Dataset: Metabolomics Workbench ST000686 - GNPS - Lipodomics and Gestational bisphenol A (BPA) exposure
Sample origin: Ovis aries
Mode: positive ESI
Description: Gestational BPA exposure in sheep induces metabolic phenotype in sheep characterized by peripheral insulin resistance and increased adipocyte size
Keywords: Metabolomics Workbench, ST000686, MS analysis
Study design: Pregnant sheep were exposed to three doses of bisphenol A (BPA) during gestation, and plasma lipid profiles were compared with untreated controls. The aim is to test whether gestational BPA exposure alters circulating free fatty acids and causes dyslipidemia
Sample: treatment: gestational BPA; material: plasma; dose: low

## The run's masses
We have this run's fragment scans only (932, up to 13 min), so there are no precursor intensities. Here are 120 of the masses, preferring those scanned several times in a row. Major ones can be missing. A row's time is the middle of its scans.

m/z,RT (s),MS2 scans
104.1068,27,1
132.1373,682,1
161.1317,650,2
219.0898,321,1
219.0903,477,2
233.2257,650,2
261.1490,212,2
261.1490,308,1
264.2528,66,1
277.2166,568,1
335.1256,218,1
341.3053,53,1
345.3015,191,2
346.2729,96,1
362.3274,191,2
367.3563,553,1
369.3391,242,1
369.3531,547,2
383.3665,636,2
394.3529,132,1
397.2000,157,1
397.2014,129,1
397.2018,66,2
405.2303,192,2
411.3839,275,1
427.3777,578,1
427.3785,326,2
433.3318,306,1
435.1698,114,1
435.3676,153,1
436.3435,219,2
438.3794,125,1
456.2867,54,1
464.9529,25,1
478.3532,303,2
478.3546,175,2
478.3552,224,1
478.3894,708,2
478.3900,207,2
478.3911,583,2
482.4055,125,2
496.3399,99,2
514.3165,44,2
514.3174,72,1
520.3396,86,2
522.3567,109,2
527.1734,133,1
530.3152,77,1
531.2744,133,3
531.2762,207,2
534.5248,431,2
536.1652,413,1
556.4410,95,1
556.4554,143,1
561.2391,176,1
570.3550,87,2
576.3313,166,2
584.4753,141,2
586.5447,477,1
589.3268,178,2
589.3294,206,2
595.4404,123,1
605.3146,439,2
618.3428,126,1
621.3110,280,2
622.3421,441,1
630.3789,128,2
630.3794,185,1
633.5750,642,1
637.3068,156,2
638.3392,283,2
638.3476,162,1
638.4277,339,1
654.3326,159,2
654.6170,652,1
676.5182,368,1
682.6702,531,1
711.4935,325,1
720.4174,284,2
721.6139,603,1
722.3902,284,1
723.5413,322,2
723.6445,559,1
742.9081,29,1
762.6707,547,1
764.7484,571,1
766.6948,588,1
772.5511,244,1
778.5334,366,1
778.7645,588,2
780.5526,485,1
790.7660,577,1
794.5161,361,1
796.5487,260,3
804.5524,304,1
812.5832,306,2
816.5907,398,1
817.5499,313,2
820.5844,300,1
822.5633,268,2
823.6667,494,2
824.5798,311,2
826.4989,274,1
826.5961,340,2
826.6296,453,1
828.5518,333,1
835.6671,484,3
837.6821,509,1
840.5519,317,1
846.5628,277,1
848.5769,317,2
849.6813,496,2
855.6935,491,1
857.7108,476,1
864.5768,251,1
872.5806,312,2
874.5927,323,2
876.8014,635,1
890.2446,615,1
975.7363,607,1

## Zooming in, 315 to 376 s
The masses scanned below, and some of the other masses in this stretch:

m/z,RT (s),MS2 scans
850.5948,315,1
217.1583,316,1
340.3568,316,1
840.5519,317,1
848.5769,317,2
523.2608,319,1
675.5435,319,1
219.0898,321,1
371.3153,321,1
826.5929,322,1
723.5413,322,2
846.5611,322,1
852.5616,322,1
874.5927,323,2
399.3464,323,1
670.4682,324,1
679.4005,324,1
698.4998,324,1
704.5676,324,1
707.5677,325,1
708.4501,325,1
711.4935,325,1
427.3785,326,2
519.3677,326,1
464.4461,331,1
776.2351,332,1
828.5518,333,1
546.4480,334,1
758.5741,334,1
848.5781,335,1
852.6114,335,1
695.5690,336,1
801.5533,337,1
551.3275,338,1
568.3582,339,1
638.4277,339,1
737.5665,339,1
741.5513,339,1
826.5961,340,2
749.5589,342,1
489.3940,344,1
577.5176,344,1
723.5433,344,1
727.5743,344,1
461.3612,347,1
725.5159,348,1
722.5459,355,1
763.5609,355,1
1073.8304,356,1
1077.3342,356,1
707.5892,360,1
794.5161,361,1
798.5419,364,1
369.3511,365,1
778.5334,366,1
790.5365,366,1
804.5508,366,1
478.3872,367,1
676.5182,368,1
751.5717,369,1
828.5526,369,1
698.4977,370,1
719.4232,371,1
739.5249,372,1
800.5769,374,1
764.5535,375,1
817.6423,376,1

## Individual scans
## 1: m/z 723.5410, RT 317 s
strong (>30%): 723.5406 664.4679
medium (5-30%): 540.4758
A weak lead: SM 34:2;O2, C39H77N2O6P, [M+Na]+. Confidence 0.55.
Peaks:
- m/z 664.4679 C36H68NNaO6P+ loss of C3H9N
- m/z 723.5406 C39H77N2NaO6P+ (precursor)

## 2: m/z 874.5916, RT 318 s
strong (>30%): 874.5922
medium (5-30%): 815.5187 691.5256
Probably PC 40:6;O, C48H84NO9P, as [M+Na]+. What was isolated is the M+2 isotope of that ion. Confidence 0.73.

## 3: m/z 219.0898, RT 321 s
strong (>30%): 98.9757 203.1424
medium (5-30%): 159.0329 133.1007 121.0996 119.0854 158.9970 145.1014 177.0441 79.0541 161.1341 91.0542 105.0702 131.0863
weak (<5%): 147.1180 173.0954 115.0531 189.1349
Reads as metal adduct ion. A better scan would help confirm this. Confidence 0.65.

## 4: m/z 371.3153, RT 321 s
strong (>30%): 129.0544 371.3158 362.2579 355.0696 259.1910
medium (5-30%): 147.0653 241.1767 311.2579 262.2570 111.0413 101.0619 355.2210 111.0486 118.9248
Ion formula C22H43O4+; adduct and structure open. A better scan would help confirm this.

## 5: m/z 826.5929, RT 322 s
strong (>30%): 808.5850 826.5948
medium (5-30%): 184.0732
Tentative composition C46H85NO9P+. A better scan would help confirm this. Confidence 0.59.
Peaks:
- m/z 184.0732 C5H15NO4P+
- m/z 808.5850 C46H83NO8P+ loss of H2O
- m/z 826.5948 C46H85NO9P+ (precursor)

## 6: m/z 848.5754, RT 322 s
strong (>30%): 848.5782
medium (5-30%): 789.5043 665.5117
Probably PC 38:4;O, C46H84NO9P, as [M+Na]+. Confidence 0.88.
Peaks:
- m/z 789.5043 C43H75NaO9P+ loss of C3H9N
- m/z 848.5782 C46H84NNaO9P+ (precursor)

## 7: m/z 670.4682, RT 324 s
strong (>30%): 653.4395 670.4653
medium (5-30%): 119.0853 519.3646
Ion C40H64NO7+, likely [M+NH4]+ of C40H60O7; structure open. Confidence 0.78.
Peaks:
- m/z 119.0853 C9H11+
- m/z 653.4395 C40H61O7+ loss of NH3
- m/z 670.4653 C40H64NO7+ (precursor)

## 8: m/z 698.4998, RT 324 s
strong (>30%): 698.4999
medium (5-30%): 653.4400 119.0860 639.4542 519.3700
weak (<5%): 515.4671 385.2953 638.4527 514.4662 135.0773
Neutral losses: C2H7N to 653.4400. Low-mass fragments fit 119.0860 C9H11+. Tentative formulas, best first: C42H68NO7+, score 0.34. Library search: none.

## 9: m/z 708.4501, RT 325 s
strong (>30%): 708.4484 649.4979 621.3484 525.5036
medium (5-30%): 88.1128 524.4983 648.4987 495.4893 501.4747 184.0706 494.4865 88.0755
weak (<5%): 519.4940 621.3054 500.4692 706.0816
Low-mass fragments fit 88.1128 C5H14N+, 88.0755 C4H10NO+. Formula: undetermined. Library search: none.

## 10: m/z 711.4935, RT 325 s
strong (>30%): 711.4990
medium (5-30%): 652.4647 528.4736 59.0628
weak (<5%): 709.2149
Tentative composition C42H67N2O7+. This ion alone may not settle the call.

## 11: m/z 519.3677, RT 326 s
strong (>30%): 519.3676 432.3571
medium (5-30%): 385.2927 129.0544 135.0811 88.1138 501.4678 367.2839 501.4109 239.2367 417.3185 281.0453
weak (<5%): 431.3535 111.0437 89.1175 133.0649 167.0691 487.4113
Tentative composition C31H51O6+. Confidence 0.53.
Peaks:
- m/z 111.0437 C6H7O2+
- m/z 129.0544 C6H9O3+
- m/z 133.0649 C9H9O+
- m/z 135.0811 C9H11O+
- m/z 239.2367 C16H31O+
- m/z 367.2839 C22H39O4+ loss of C9H12O2
- m/z 385.2927 C22H41O5+ loss of C9H10O
- m/z 431.3535 C28H47O3+ loss of C3H4O3
- m/z 432.3571 C28H48O3+•
- m/z 519.3676 C31H51O6+ (precursor)

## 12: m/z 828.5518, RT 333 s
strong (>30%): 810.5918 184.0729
Tentative composition C48H79NO8P+.

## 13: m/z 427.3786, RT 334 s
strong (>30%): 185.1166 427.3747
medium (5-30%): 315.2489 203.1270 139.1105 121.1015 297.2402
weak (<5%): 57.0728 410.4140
Ion C26H51O4+, likely [M+H]+ of C26H50O4; structure open. Confidence 0.92. Likely class: Fatty Acyls. A better scan would help confirm this.
Peaks:
- m/z 121.1015 C9H13+
- m/z 185.1166 C10H17O3+
- m/z 203.1270 C10H19O4+
- m/z 427.3747 C26H51O4+ (precursor)

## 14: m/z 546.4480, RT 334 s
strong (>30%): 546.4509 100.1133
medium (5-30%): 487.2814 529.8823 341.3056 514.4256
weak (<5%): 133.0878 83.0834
Tentative composition C34H60NO4+. Confidence 0.73.
Peaks:
- m/z 100.1133 C6H14N+
- m/z 341.3056 C21H41O3+
- m/z 514.4256 C33H56NO3+ loss of CH4O
- m/z 546.4509 C34H60NO4+ (precursor)

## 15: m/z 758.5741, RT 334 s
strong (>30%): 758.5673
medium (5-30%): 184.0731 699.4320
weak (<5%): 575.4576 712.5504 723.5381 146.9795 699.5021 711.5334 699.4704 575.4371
Ion C42H81NO8P+, likely [M+H]+ of C42H80NO8P; structure open. A better scan would help confirm this. Confidence 0.72.
Peaks:
- m/z 184.0731 C5H15NO4P+
- m/z 575.4576 C35H61NO5+•
- m/z 711.5334 C41H76O7P+ loss of CH5NO
- m/z 723.5381 C42H76O7P+ loss of H2O + NH3
- m/z 758.5673 C42H81NO8P+ (precursor)

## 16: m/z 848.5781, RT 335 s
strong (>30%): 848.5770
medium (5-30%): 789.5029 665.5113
Probably PC 38:4;O, C46H84NO9P, as [M+Na]+. Confidence 0.88.
Peaks:
- m/z 789.5029 C43H75NaO9P+ loss of C3H9N
- m/z 848.5770 C46H84NNaO9P+ (precursor)

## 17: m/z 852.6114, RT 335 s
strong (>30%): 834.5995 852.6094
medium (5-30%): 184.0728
Ion C48H87NO9P+, likely [M+H]+ of C48H86NO9P; structure open. Confidence 0.73.
Peaks:
- m/z 184.0728 C5H15NO4P+
- m/z 834.5995 C48H85NO8P+ loss of H2O
- m/z 852.6094 C48H87NO9P+ (precursor)

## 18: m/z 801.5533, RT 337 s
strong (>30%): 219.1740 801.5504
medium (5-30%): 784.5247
Tentatively Irganox 3114, CC(C)(C)c1cc(Cn2c(=O)n(Cc3cc(C(C)(C)C)c(O)c(C(C)(C)C)c3)c(=O)n(Cc3cc(C(C)(C)C)c(O)c(C(C)(C)C)c3)c2=O)cc(C(C)(C)C)c1O (C48H69N3O6, [M+NH4]+). Confidence 0.65. Likely class: Benzene and substituted derivatives.
Possible structures for C48H69N3O6 [M+NH4]+ (probability):
- Irganox 3114, CC(C)(C)c1cc(Cn2c(=O)n(Cc3cc(C(C)(C)C)c(O)c(C(C)(C)C)c3)c(=O)n(Cc3cc(C(C)(C)C)c(O)c(C(C)(C)C)c3)c2=O)cc(C(C)(C)C)c1O: 65%
- none of these: 35%
Peaks:
- m/z 219.1740 C15H23O+
- m/z 784.5247 C48H70N3O6+ loss of NH3
- m/z 801.5504 C48H73N4O6+ (precursor)

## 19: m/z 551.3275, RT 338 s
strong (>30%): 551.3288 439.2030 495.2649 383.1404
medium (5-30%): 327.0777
Tentatively bis(2,4-ditert-butylphenyl) phenyl phosphate, CC(C)(C)c1ccc(OP(=O)(Oc2ccccc2)Oc2ccc(C(C)(C)C)cc2C(C)(C)C)c(C(C)(C)C)c1 (C34H47O4P, [M+H]+). Confidence 0.55. Likely class: Organic phosphoric acids and derivatives.
Possible structures for C34H47O4P [M+H]+ (probability):
- bis(2,4-ditert-butylphenyl) phenyl phosphate, CC(C)(C)c1ccc(OP(=O)(Oc2ccccc2)Oc2ccc(C(C)(C)C)cc2C(C)(C)C)c(C(C)(C)C)c1: 55%
- none of these: 45%
Peaks:
- m/z 327.0777 C18H16O4P+
- m/z 383.1404 C22H24O4P+ loss of C12H24
- m/z 439.2030 C26H32O4P+ loss of C8H16
- m/z 495.2649 C30H40O4P+ loss of C4H8
- m/z 551.3288 C34H48O4P+ (precursor)

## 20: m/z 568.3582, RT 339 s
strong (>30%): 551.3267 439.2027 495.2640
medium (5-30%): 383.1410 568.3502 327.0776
Appears at about the same time as scan 19, and the two masses fit one molecule, C34H47O4P, as [M+H]+ there and [M+NH4]+ here. The ion is then C34H51NO4P+.
Possible structures for C34H47O4P [M+NH4]+ (probability):
- bis(2,4-ditert-butylphenyl) phenyl phosphate, CC(C)(C)c1ccc(OP(=O)(Oc2ccccc2)Oc2ccc(C(C)(C)C)cc2C(C)(C)C)c(C(C)(C)C)c1: 22%
- CC(C)(C)c1ccc(OP(=O)(Oc2ccc(C(C)(C)C)cc2)Oc2ccc(C(C)(C)C)cc2C(C)(C)C)cc1 (in silico): 12%
- none of these: 66%
Peaks:
- m/z 327.0776 C18H16O4P+
- m/z 383.1410 C22H24O4P+ loss of C12H27N
- m/z 439.2027 C26H32O4P+ loss of C8H19N
- m/z 495.2640 C30H40O4P+ loss of C4H11N
- m/z 551.3267 C34H48O4P+ loss of NH3
- m/z 568.3502 C34H51NO4P+ (precursor)

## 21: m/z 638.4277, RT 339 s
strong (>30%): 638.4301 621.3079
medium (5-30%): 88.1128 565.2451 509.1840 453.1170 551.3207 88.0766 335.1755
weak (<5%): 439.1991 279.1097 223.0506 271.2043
Low-mass fragments fit 88.1128 C5H14N+, 88.0766 C4H10NO+. Formula: undetermined. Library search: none.

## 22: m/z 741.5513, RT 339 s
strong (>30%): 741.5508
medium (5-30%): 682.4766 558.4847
Ion C39H79N2NaO7P+, likely [M+Na]+ of C39H79N2O7P; structure open. Confidence 0.78. Likely class: Sphingolipids.
Peaks:
- m/z 682.4766 C36H70NNaO7P+ loss of C3H9N
- m/z 741.5508 C39H79N2NaO7P+ (precursor)

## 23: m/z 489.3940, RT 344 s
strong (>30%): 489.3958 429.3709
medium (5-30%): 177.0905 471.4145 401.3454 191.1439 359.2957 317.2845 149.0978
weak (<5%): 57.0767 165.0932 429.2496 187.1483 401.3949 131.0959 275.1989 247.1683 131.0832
Ion formula C31H53O4+; adduct and structure open. Confidence 0.98.
Peaks:
- m/z 177.0905 C11H13O2+
- m/z 187.1483 C14H19+
- m/z 191.1439 C13H19O+
- m/z 247.1683 C16H23O2+
- m/z 275.1989 C18H27O2+
- m/z 317.2845 C22H37O+ loss of C9H16O3
- m/z 359.2957 C24H39O2+ loss of C7H14O2
- m/z 429.3709 C29H49O2+ loss of C2H4O2
- m/z 489.3958 C31H53O4+ (precursor)

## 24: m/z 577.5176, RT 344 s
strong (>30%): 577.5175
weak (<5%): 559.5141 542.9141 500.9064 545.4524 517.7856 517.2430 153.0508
Tentative composition C37H69O4+.

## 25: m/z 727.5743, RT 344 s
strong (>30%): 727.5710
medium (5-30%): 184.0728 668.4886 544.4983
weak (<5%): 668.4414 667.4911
SM 36:3;O2, C41H79N2O6P, [M+H]+; sphingomyelin by its class-specific fragments. Sum composition; the individual chains are not resolved.
Peaks:
- m/z 184.0728 C5H15NO4P+
- m/z 727.5710 C41H80N2O6P+ (precursor)

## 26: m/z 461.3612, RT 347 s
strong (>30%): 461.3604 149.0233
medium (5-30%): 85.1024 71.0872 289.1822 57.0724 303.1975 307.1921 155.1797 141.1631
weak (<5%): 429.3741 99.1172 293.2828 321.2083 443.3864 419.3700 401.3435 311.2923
Ion C29H49O4+, likely [M+H]+ of C29H48O4; structure open. Confidence 0.96. Likely class: Benzene and substituted derivatives.
Possible structures for C29H48O4 [M+H]+ (probability):
- 1-O-decyl 2-O-undecyl benzene-1,2-dicarboxylate, CCCCCCCCCCCOC(=O)c1ccccc1C(=O)OCCCCCCCCCC: 11%
- none of these: 89%
Peaks:
- m/z 85.1024 C6H13+
- m/z 99.1172 C7H15+
- m/z 141.1631 C10H21+
- m/z 149.0233 C8H5O3+
- m/z 155.1797 C11H23+
- m/z 289.1822 C18H25O3+ loss of C11H24O
- m/z 293.2828 C20H37O+ loss of C9H12O3
- m/z 303.1975 C19H27O3+ loss of C10H22O
- m/z 307.1921 C18H27O4+ loss of C11H22
- m/z 321.2083 C19H29O4+ loss of C10H20
- m/z 401.3435 C27H45O2+ loss of C2H4O2
- m/z 461.3604 C29H49O4+ (precursor)

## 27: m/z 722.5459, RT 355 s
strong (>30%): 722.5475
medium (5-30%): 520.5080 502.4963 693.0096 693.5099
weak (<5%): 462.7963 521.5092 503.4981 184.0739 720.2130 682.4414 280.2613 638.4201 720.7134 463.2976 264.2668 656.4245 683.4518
Ion formula C40H78NNaO6P+; adduct and structure open. This ion alone may not settle the call. Confidence 0.95.
Peaks:
- m/z 264.2668 C16H35NNa+
- m/z 280.2613 C16H35NNaO+
- m/z 463.2976 C25H45NaO4P+
- m/z 722.5475 C40H78NNaO6P+ (precursor)

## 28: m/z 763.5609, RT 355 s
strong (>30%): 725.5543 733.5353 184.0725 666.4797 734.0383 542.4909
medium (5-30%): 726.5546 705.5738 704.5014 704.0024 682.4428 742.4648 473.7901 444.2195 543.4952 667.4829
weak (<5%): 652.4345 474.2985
Tentative composition C40H80N2O9P+.

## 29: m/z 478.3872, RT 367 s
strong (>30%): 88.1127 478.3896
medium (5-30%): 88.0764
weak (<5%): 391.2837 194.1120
Tentative composition C29H52NO4+. Confidence 0.87.
Peaks:
- m/z 88.0764 C4H10NO+
- m/z 88.1127 C5H14N+
- m/z 391.2837 C24H39O4+ loss of C5H13N
- m/z 478.3896 C29H52NO4+ (precursor)

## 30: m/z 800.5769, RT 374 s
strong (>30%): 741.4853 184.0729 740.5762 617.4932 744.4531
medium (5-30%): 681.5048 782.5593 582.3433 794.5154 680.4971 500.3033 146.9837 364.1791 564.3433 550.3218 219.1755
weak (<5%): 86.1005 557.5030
Tentative composition C44H83NO9P+.

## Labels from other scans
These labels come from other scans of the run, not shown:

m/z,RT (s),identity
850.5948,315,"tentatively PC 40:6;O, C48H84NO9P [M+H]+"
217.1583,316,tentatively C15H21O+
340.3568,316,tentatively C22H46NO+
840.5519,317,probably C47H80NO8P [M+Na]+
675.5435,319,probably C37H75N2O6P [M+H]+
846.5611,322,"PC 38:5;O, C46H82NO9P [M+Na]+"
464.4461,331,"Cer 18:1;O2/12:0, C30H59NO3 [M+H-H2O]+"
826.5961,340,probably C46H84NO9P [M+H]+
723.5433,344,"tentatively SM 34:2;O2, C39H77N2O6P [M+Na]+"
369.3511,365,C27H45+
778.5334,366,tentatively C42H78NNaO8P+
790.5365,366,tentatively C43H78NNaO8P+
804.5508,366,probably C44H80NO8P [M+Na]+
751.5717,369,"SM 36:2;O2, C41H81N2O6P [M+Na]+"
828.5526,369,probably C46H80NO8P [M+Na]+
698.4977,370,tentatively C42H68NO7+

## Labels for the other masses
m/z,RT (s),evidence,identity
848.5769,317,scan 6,"likely PC 38:4;O, C46H84NO9P [M+Na]+"
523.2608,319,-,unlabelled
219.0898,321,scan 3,probably a metal adduct ion
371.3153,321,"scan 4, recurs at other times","probably C22H43O4+ (perhaps background, or a peak's tail)"
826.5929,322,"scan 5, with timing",probably [M+H]+ of the molecule that gives 848.5769 (likely PC 38:4;O)
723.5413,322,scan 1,"tentatively SM 34:2;O2, C39H77N2O6P [M+Na]+"
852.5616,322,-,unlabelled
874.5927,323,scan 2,perhaps an isotope peak of C48H84NNaO9P+
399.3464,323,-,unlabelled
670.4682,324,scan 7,probably C40H60O7 [M+NH4]+
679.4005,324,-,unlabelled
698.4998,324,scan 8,unlabelled
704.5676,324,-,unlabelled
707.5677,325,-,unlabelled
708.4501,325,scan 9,unlabelled
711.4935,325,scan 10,tentatively C42H67N2O7+
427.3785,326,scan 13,probably C26H50O4 [M+H]+
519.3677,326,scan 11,tentatively C31H51O6+
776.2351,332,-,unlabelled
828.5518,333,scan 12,tentatively C48H79NO8P+
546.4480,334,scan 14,tentatively C34H60NO4+
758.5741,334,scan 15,probably C42H80NO8P [M+H]+
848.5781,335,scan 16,"likely PC 38:4;O, C46H84NO9P [M+Na]+"
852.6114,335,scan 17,probably C48H86NO9P [M+H]+
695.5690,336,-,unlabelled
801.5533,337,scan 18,"tentatively Irganox 3114, C48H69N3O6 [M+NH4]+, usually a lab contaminant"
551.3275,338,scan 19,"tentatively bis(2,4-ditert-butylphenyl) phenyl phosphate, C34H47O4P [M+H]+, usually a lab contaminant"
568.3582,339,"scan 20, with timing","probably [M+NH4]+ of the molecule that gives 551.3275 (tentatively bis(2,4-ditert-butylphenyl) phenyl phosphate), usually a lab contaminant"
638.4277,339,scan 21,unlabelled
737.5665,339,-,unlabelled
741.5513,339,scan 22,probably C39H79N2O7P [M+Na]+
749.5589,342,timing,probably [M+Na]+ of the molecule that gives 727.5743 (SM 36:3;O2)
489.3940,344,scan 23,C31H53O4+
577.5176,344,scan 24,tentatively C37H69O4+
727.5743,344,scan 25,"SM 36:3;O2, C41H79N2O6P [M+H]+"
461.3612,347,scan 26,probably C29H48O4 [M+H]+
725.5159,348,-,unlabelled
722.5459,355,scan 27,probably C40H78NNaO6P+
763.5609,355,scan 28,tentatively C40H80N2O9P+
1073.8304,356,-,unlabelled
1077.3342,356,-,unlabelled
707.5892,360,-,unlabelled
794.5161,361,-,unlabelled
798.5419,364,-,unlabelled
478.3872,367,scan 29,tentatively C29H52NO4+
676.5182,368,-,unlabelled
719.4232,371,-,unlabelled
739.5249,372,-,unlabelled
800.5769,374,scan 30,tentatively C44H83NO9P+
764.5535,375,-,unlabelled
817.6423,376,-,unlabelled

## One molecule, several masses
- At 317 s, 2 masses probably come from one molecule, likely PC 38:4;O (C46H84NO9P): 848.5769 [M+Na]+ and 826.5929 [M+H]+.
- At 338 s, 2 masses probably come from one molecule, tentatively bis(2,4-ditert-butylphenyl) phenyl phosphate (C34H47O4P), usually a lab contaminant: 551.3275 [M+H]+ and 568.3582 [M+NH4]+.
- At 344 s, 2 masses probably come from one molecule, SM 36:3;O2 (C41H79N2O6P): 727.5743 [M+H]+ and 749.5589 [M+Na]+.